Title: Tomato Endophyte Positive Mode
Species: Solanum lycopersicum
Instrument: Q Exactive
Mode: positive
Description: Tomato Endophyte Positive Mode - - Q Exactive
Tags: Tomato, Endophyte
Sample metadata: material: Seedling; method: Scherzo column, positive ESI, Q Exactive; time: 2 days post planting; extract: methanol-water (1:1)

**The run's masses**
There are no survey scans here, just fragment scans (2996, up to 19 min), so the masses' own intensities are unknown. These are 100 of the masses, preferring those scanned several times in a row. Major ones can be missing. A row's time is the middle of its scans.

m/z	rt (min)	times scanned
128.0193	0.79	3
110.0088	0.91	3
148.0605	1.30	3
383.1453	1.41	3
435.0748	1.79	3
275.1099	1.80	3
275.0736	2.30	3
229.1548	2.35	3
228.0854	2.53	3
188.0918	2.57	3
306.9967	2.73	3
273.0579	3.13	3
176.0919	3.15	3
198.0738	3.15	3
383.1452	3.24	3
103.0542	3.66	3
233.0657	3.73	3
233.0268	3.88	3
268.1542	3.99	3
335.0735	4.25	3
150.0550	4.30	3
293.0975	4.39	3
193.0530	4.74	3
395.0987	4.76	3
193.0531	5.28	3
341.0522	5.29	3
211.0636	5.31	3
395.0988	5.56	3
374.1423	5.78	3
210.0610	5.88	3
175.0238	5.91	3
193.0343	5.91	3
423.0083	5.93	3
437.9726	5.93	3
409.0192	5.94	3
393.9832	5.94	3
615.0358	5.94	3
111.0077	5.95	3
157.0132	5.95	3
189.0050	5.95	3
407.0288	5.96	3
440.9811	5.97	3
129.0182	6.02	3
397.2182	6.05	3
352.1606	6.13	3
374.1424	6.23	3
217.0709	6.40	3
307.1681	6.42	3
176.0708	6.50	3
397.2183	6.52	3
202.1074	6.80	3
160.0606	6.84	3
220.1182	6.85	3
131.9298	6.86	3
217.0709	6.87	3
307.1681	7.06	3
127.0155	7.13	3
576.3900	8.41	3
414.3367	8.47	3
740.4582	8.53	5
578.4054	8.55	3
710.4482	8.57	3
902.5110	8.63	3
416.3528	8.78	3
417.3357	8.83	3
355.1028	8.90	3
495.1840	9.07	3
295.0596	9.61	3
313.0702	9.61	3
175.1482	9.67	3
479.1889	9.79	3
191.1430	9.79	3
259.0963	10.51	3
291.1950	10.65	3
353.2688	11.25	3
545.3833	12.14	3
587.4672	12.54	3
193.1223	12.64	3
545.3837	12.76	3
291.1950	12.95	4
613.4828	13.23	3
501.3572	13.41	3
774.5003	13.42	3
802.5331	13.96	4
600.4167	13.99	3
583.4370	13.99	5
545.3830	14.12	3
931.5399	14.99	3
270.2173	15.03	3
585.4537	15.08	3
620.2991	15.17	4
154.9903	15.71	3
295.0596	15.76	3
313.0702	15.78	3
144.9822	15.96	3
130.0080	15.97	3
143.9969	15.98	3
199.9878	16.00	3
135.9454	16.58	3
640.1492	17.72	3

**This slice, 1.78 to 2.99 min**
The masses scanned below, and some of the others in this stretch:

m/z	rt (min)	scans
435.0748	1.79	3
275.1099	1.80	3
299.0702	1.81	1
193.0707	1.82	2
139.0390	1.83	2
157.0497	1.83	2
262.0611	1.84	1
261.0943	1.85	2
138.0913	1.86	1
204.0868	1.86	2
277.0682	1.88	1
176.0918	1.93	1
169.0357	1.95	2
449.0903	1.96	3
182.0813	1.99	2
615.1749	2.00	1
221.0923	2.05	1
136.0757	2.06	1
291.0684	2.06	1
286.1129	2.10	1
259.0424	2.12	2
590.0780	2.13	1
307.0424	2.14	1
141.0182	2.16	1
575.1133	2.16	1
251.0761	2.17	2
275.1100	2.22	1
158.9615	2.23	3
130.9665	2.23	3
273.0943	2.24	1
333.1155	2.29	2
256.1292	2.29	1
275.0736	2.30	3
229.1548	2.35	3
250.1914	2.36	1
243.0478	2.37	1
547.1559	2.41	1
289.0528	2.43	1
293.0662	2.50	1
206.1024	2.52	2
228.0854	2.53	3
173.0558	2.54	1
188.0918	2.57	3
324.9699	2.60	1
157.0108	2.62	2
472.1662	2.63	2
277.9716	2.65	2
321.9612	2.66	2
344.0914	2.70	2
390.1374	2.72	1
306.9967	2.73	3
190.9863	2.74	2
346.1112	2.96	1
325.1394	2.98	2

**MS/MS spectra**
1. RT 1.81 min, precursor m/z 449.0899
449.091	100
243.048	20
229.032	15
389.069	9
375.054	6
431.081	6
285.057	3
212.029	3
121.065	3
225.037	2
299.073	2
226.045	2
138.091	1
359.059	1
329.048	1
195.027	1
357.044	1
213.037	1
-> Tentative composition C15H22NaO14+.
Peaks:
  m/z 121.065 C8H9O+
  m/z 195.027 C7H8NaO5+
  m/z 213.037 C7H10NaO6+
  m/z 225.037 C8H10NaO6+
  m/z 229.032 C7H10NaO7+
  m/z 243.048 C8H12NaO7+
  m/z 285.057 C10H14NaO8+
  m/z 299.073 C11H16NaO8+
  m/z 329.048 C11H14NaO10+
  m/z 357.044 C12H14NaO11+
  m/z 359.059 C12H16NaO11+
  m/z 375.054 C12H16NaO12+
  m/z 389.069 C13H18NaO12+
  m/z 431.081 C15H20NaO13+
  m/z 449.091 C15H22NaO14+ (precursor)

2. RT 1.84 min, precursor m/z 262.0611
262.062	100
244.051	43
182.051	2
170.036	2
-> Tentative composition C8H14NaO8+. What was isolated is the M+1 isotope of that ion.

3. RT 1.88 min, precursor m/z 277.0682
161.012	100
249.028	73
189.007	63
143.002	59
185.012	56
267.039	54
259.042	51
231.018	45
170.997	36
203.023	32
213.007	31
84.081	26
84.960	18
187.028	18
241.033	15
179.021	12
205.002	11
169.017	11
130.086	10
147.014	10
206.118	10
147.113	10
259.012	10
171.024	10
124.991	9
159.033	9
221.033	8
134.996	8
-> Probably not a sample metabolite as such: calcium adduct ion, CaC6H18N2O6Na+.

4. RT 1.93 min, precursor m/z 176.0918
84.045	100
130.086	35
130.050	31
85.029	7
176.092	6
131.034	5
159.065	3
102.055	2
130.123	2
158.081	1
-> Likely Poly(gamma-ethyl L-glutamate), CCOC(=O)CCC(N)C(=O)O (C7H13NO4, [M+H]+).
Possible structures for C7H13NO4 [M+H]+ (probability):
  Poly(gamma-ethyl L-glutamate), CCOC(=O)CCC(N)C(=O)O, p=0.77
  something else, p=0.23
Peaks:
  m/z 84.045 C4H6NO+
  m/z 85.029 C4H5O2+
  m/z 130.050 C5H8NO3+
  m/z 130.086 C6H12NO2+
  m/z 131.034 C5H7O4+
  m/z 176.092 C7H14NO4+ (precursor)

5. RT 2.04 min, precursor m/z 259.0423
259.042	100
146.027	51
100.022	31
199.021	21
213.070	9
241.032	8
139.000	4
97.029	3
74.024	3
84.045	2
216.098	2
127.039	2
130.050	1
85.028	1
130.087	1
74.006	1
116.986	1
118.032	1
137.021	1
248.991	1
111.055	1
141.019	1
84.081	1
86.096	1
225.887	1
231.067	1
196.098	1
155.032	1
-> Likely formula C8H12O8 ([M+Na]+, ion C8H12NaO8+).

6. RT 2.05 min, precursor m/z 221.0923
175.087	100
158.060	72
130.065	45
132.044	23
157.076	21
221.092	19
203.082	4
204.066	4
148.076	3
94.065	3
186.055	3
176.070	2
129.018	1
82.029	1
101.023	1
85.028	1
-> Tentatively Oxindolylalanine, NC(CC1C(=O)Nc2ccccc21)C(=O)O (C11H12N2O3, [M+H]+). Likely class: Indoles and derivatives.
Possible structures for C11H12N2O3 [M+H]+ (probability):
  Oxindolylalanine, NC(CC1C(=O)Nc2ccccc21)C(=O)O, p=0.64
  O=C(O)C1CC2c3ccccc3NOC2N1, p=0.04
  2-(3-amino-2-oxo-3,4-dihydro-1H-quinolin-4-yl)acetic acid, NC1C(=O)Nc2ccccc2C1CC(=O)O, p=0.04
  O=C(O)C1CC2(O)c3ccccc3NC2N1, p=0.03
  something else, p=0.25
Peaks:
  m/z 130.065 C9H8N+
  m/z 132.044 C8H6NO+
  m/z 157.076 C10H9N2+
  m/z 158.060 C10H8NO+
  m/z 175.087 C10H11N2O+
  m/z 203.082 C11H11N2O2+
  m/z 204.066 C11H10NO3+
  m/z 221.092 C11H13N2O3+ (precursor)

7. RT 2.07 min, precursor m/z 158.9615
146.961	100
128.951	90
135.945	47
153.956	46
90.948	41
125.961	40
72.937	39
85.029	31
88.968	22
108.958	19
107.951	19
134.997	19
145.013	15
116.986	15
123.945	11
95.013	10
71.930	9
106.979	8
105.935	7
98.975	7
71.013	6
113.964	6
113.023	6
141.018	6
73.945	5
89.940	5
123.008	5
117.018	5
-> Reads as salt cluster ion.

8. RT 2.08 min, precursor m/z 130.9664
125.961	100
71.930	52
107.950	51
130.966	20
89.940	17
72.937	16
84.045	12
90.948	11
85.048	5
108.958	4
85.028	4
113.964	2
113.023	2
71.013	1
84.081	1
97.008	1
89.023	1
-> Reads as inorganic or metal-containing ion.

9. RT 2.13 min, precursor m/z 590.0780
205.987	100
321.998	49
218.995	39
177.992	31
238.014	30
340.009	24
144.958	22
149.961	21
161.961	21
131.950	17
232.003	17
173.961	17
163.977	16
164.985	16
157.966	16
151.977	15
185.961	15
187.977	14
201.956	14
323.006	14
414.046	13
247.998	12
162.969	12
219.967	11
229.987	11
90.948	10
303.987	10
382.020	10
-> Neutral losses: C6H8O6 to 414.046. No confident formula. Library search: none.

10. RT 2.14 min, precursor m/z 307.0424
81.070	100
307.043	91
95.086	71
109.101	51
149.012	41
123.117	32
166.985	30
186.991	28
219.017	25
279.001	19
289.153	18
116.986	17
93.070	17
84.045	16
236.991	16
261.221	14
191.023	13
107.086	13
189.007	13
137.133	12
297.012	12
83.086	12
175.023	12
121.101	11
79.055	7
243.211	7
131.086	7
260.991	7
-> Likely formula C9H16O9 ([M+K]+, ion C9H16KO9+). This ion alone may not settle the call.
Peaks:
  m/z 79.055 C6H7+
  m/z 81.070 C6H9+
  m/z 83.086 C6H11+
  m/z 93.070 C7H9+
  m/z 95.086 C7H11+
  m/z 307.043 C9H16KO9+ (precursor)

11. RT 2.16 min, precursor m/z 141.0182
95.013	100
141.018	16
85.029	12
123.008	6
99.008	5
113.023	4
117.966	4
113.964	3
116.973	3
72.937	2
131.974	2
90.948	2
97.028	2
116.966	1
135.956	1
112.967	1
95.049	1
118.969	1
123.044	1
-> Likely formula C6H4O4 ([M+H]+, ion C6H5O4+).
Possible structures for C6H4O4 [M+H]+ (probability):
  2-(furan-2-yl)-2-oxoacetic acid, O=C(O)C(=O)c1ccco1, p=0.13
  something else, p=0.87
Peaks:
  m/z 85.029 C4H5O2+
  m/z 95.013 C5H3O2+
  m/z 99.008 C4H3O3+
  m/z 141.018 C6H5O4+ (precursor)

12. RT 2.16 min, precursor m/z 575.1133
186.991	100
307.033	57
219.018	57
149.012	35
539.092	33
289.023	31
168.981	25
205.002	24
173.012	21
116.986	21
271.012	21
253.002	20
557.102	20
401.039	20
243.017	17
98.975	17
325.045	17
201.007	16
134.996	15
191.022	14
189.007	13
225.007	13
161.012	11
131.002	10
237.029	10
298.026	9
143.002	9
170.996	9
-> Neutral losses: H2O to 557.102, 2 H2O to 539.092. No confident formula. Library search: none.

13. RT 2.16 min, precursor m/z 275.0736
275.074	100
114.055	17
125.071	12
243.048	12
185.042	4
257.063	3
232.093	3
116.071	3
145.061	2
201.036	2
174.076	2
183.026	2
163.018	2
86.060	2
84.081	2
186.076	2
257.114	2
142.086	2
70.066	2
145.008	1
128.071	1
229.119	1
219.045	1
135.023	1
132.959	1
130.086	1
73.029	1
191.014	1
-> Neutral losses: H2O to 257.063, CH4O to 243.048. Low-mass fragments fit 145.061 C5H9N2O3+, 128.071 C6H10NO2+, 125.071 C6H9N2O+, 116.071 C5H10NO2+, 114.055 C5H8NO2+, 86.060 C4H8NO+, 84.081 C5H10N+, 70.066 C4H8N+. Formula candidates: C7H11N6O6+ 0.18. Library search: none.

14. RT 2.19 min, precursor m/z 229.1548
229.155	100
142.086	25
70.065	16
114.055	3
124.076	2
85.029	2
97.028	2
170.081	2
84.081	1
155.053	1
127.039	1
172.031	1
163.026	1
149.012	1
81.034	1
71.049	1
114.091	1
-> [M]+ of C11H21N2O3; a weak lead is Tmap, CC(C(=O)N1CCCC1C(=O)[O-])[N+](C)(C)C or something close to it. Likely class: Carboxylic acids and derivatives.
Possible structures for C11H20N2O3 [M]+ (probability):
  Tmap, CC(C(=O)N1CCCC1C(=O)[O-])[N+](C)(C)C, p=0.40
  something else, p=0.60
Peaks:
  m/z 70.065 C4H8N+
  m/z 84.081 C5H10N+
  m/z 85.029 C4H5O2+
  m/z 97.028 C5H5O2+
  m/z 114.055 C5H8NO2+
  m/z 124.076 C7H10NO+
  m/z 127.039 C6H7O3+
  m/z 142.086 C7H12NO2+
  m/z 170.081 C8H12NO3+
  m/z 229.155 C11H21N2O3+ (precursor)

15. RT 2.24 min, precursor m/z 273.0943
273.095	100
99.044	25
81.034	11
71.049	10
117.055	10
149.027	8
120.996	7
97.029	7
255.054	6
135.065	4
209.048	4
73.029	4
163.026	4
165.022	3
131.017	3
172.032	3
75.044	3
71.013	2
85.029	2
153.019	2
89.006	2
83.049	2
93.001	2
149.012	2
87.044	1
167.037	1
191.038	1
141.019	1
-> Low-mass fragments fit 135.065 C5H11O4+, 117.055 C5H9O3+, 99.044 C5H7O2+, 97.029 C5H5O2+, 87.044 C4H7O2+, 85.029 C4H5O2+, 83.049 C5H7O+, 81.034 C5H5O+, 75.044 C3H7O2+, 73.029 C3H5O2+, 71.049 C4H7O+, 71.013 C3H3O2+. Formula candidates: C10H18NaO7+ 0.11. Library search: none.

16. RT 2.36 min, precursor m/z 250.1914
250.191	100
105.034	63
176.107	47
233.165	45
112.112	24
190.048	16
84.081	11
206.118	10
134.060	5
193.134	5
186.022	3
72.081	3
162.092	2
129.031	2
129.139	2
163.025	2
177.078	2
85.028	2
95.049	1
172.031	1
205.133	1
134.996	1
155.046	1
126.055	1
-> Likely N-[4-(3-aminopropylamino)butyl]benzamide, NCCCNCCCCNC(=O)c1ccccc1 (C14H23N3O, [M+H]+).
Possible structures for C14H23N3O [M+H]+ (probability):
  N-[4-(3-aminopropylamino)butyl]benzamide, NCCCNCCCCNC(=O)c1ccccc1, p=0.75
  something else, p=0.25
Peaks:
  m/z 72.081 C4H10N+
  m/z 84.081 C5H10N+
  m/z 105.034 C7H5O+ benzoyl
  m/z 112.112 C7H14N+
  m/z 134.060 C8H8NO+
  m/z 176.107 C11H14NO+
  m/z 193.134 C11H17N2O+
  m/z 233.165 C14H21N2O+
  m/z 250.191 C14H24N3O+ (precursor)

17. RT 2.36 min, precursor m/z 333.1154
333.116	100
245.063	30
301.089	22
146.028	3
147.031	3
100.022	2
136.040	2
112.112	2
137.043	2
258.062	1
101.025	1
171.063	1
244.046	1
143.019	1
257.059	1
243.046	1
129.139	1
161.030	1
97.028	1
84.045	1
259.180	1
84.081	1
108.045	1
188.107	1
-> Likely formula C12H22O9 ([M+Na]+, ion C12H22NaO9+).
Peaks:
  m/z 171.063 C6H12NaO4+
  m/z 245.063 C8H14NaO7+
  m/z 301.089 C11H18NaO8+
  m/z 333.116 C12H22NaO9+ (precursor)

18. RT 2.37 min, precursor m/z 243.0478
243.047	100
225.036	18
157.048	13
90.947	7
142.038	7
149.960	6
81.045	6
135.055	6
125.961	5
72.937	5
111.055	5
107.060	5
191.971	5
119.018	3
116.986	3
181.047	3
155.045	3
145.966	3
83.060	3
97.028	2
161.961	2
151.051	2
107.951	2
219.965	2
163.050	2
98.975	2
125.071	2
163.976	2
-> Tentative composition C8H12NaO7+. This scan alone may not settle the call.

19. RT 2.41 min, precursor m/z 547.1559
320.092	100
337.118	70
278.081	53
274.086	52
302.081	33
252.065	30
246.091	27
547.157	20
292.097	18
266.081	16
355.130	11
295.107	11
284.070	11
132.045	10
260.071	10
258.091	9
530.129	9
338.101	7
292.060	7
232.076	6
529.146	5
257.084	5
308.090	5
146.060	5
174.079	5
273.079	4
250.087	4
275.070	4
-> Formula candidates: C25H27N2O12+ 0.69; C17H31N4O14S+ 0.18. If C25H27N2O12+: peaks explained: 530.129 C25H24NO12+, 529.146 C25H25N2O11+, 355.130 C19H19N2O5+, 338.101 C19H16NO5+, 337.118 C19H17N2O4+, 320.092 C19H14NO4+, 302.081 C19H12NO3+, 295.107 C17H15N2O3+, 292.097 C18H14NO3+, 292.060 C17H10NO4+, 278.081 C17H12NO3+, 274.086 C18H12NO2+, 266.081 C16H12NO3+, 260.071 C17H10NO2+, 258.091 C18H12NO+, 252.065 C15H10NO3+, 250.087 C16H12NO2+, 246.091 C17H12NO+, 232.076 C16H10NO+, 146.060 C9H8NO+, 132.045 C8H6NO+. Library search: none.

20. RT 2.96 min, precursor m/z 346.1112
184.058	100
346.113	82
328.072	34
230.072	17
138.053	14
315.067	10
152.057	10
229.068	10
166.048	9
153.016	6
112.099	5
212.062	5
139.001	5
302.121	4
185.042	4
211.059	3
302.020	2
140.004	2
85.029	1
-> Likely formula C12H21NO9 ([M+Na]+, ion C12H21NNaO9+).
Peaks:
  m/z 138.053 C5H9NNaO2+
  m/z 139.001 C4H4NaO4+
  m/z 153.016 C5H6NaO4+
  m/z 166.048 C6H9NNaO3+
  m/z 184.058 C6H11NNaO4+
  m/z 229.068 C8H14NaO6+
  m/z 346.113 C12H21NNaO9+ (precursor)

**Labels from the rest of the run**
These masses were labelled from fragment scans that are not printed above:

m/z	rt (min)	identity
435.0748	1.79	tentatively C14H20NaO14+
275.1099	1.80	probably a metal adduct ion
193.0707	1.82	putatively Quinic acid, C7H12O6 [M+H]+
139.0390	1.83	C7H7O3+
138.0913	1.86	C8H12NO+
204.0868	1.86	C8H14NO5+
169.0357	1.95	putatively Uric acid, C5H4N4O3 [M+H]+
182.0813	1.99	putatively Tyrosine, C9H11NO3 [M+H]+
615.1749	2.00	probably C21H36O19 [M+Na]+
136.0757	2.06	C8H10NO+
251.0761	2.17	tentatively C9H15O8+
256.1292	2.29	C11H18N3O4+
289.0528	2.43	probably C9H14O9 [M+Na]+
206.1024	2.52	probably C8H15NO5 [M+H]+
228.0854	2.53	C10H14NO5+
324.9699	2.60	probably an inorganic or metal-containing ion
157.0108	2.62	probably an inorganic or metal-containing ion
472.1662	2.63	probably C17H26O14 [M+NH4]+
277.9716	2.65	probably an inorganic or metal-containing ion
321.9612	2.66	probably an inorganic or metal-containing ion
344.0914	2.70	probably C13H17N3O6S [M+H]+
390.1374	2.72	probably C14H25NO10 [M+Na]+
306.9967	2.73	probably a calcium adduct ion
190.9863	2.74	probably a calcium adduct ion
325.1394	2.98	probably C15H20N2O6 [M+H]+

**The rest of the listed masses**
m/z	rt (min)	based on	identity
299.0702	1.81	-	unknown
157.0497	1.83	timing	probably [M+H-2H2O]+ of the molecule that gives 193.0707 (putatively Quinic acid)
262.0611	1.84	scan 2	perhaps an isotope peak of C8H14NaO8+
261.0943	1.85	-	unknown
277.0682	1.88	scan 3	probably a calcium adduct ion
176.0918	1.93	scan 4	likely Poly(gamma-ethyl L-glutamate), C7H13NO4 [M+H]+
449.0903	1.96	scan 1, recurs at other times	tentatively C15H22NaO14+ (perhaps background, or a peak's tail)
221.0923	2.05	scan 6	tentatively Oxindolylalanine, C11H12N2O3 [M+H]+
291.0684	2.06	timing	probably [M+Na]+ of the molecule that gives 307.0424 (C9H16O9)
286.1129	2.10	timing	probably [M+NH4]+ of the molecule that gives 307.0424 (C9H16O9)
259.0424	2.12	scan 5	probably C8H12O8 [M+Na]+
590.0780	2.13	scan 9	unknown
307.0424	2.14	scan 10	probably C9H16O9 [M+K]+
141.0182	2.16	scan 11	probably C6H4O4 [M+H]+
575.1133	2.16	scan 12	unknown
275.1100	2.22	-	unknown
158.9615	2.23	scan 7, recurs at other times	probably a salt cluster ion (perhaps background, or a peak's tail)
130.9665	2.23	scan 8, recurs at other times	probably an inorganic or metal-containing ion (perhaps background, or a peak's tail)
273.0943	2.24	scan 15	unknown
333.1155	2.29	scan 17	probably C12H22O9 [M+Na]+
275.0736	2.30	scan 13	unknown
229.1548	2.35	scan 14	tentatively Tmap or an isomer, C11H21N2O3 [M]+
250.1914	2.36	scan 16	likely N-[4-(3-aminopropylamino)butyl]benzamide, C14H23N3O [M+H]+
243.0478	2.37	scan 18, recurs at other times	tentatively C8H12NaO7+ (perhaps background, or a peak's tail)
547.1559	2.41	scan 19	unknown
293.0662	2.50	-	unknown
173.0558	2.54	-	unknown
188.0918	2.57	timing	probably [M+H-H2O]+ of the molecule that gives 206.1024 (C8H15NO5)
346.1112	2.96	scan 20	probably C12H21NO9 [M+Na]+

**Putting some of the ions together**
- At 1.82 min, 2 masses probably come from one molecule, putatively Quinic acid (C7H12O6): 193.0707 [M+H]+ and 157.0497 [M+H-2H2O]+.
- At 2.14 min, 3 masses probably come from one molecule, C9H16O9: 307.0424 [M+K]+, 291.0684 [M+Na]+ and 286.1129 [M+NH4]+.
- At 2.52 min, 2 masses probably come from one molecule, C8H15NO5: 206.1024 [M+H]+ and 188.0918 [M+H-H2O]+.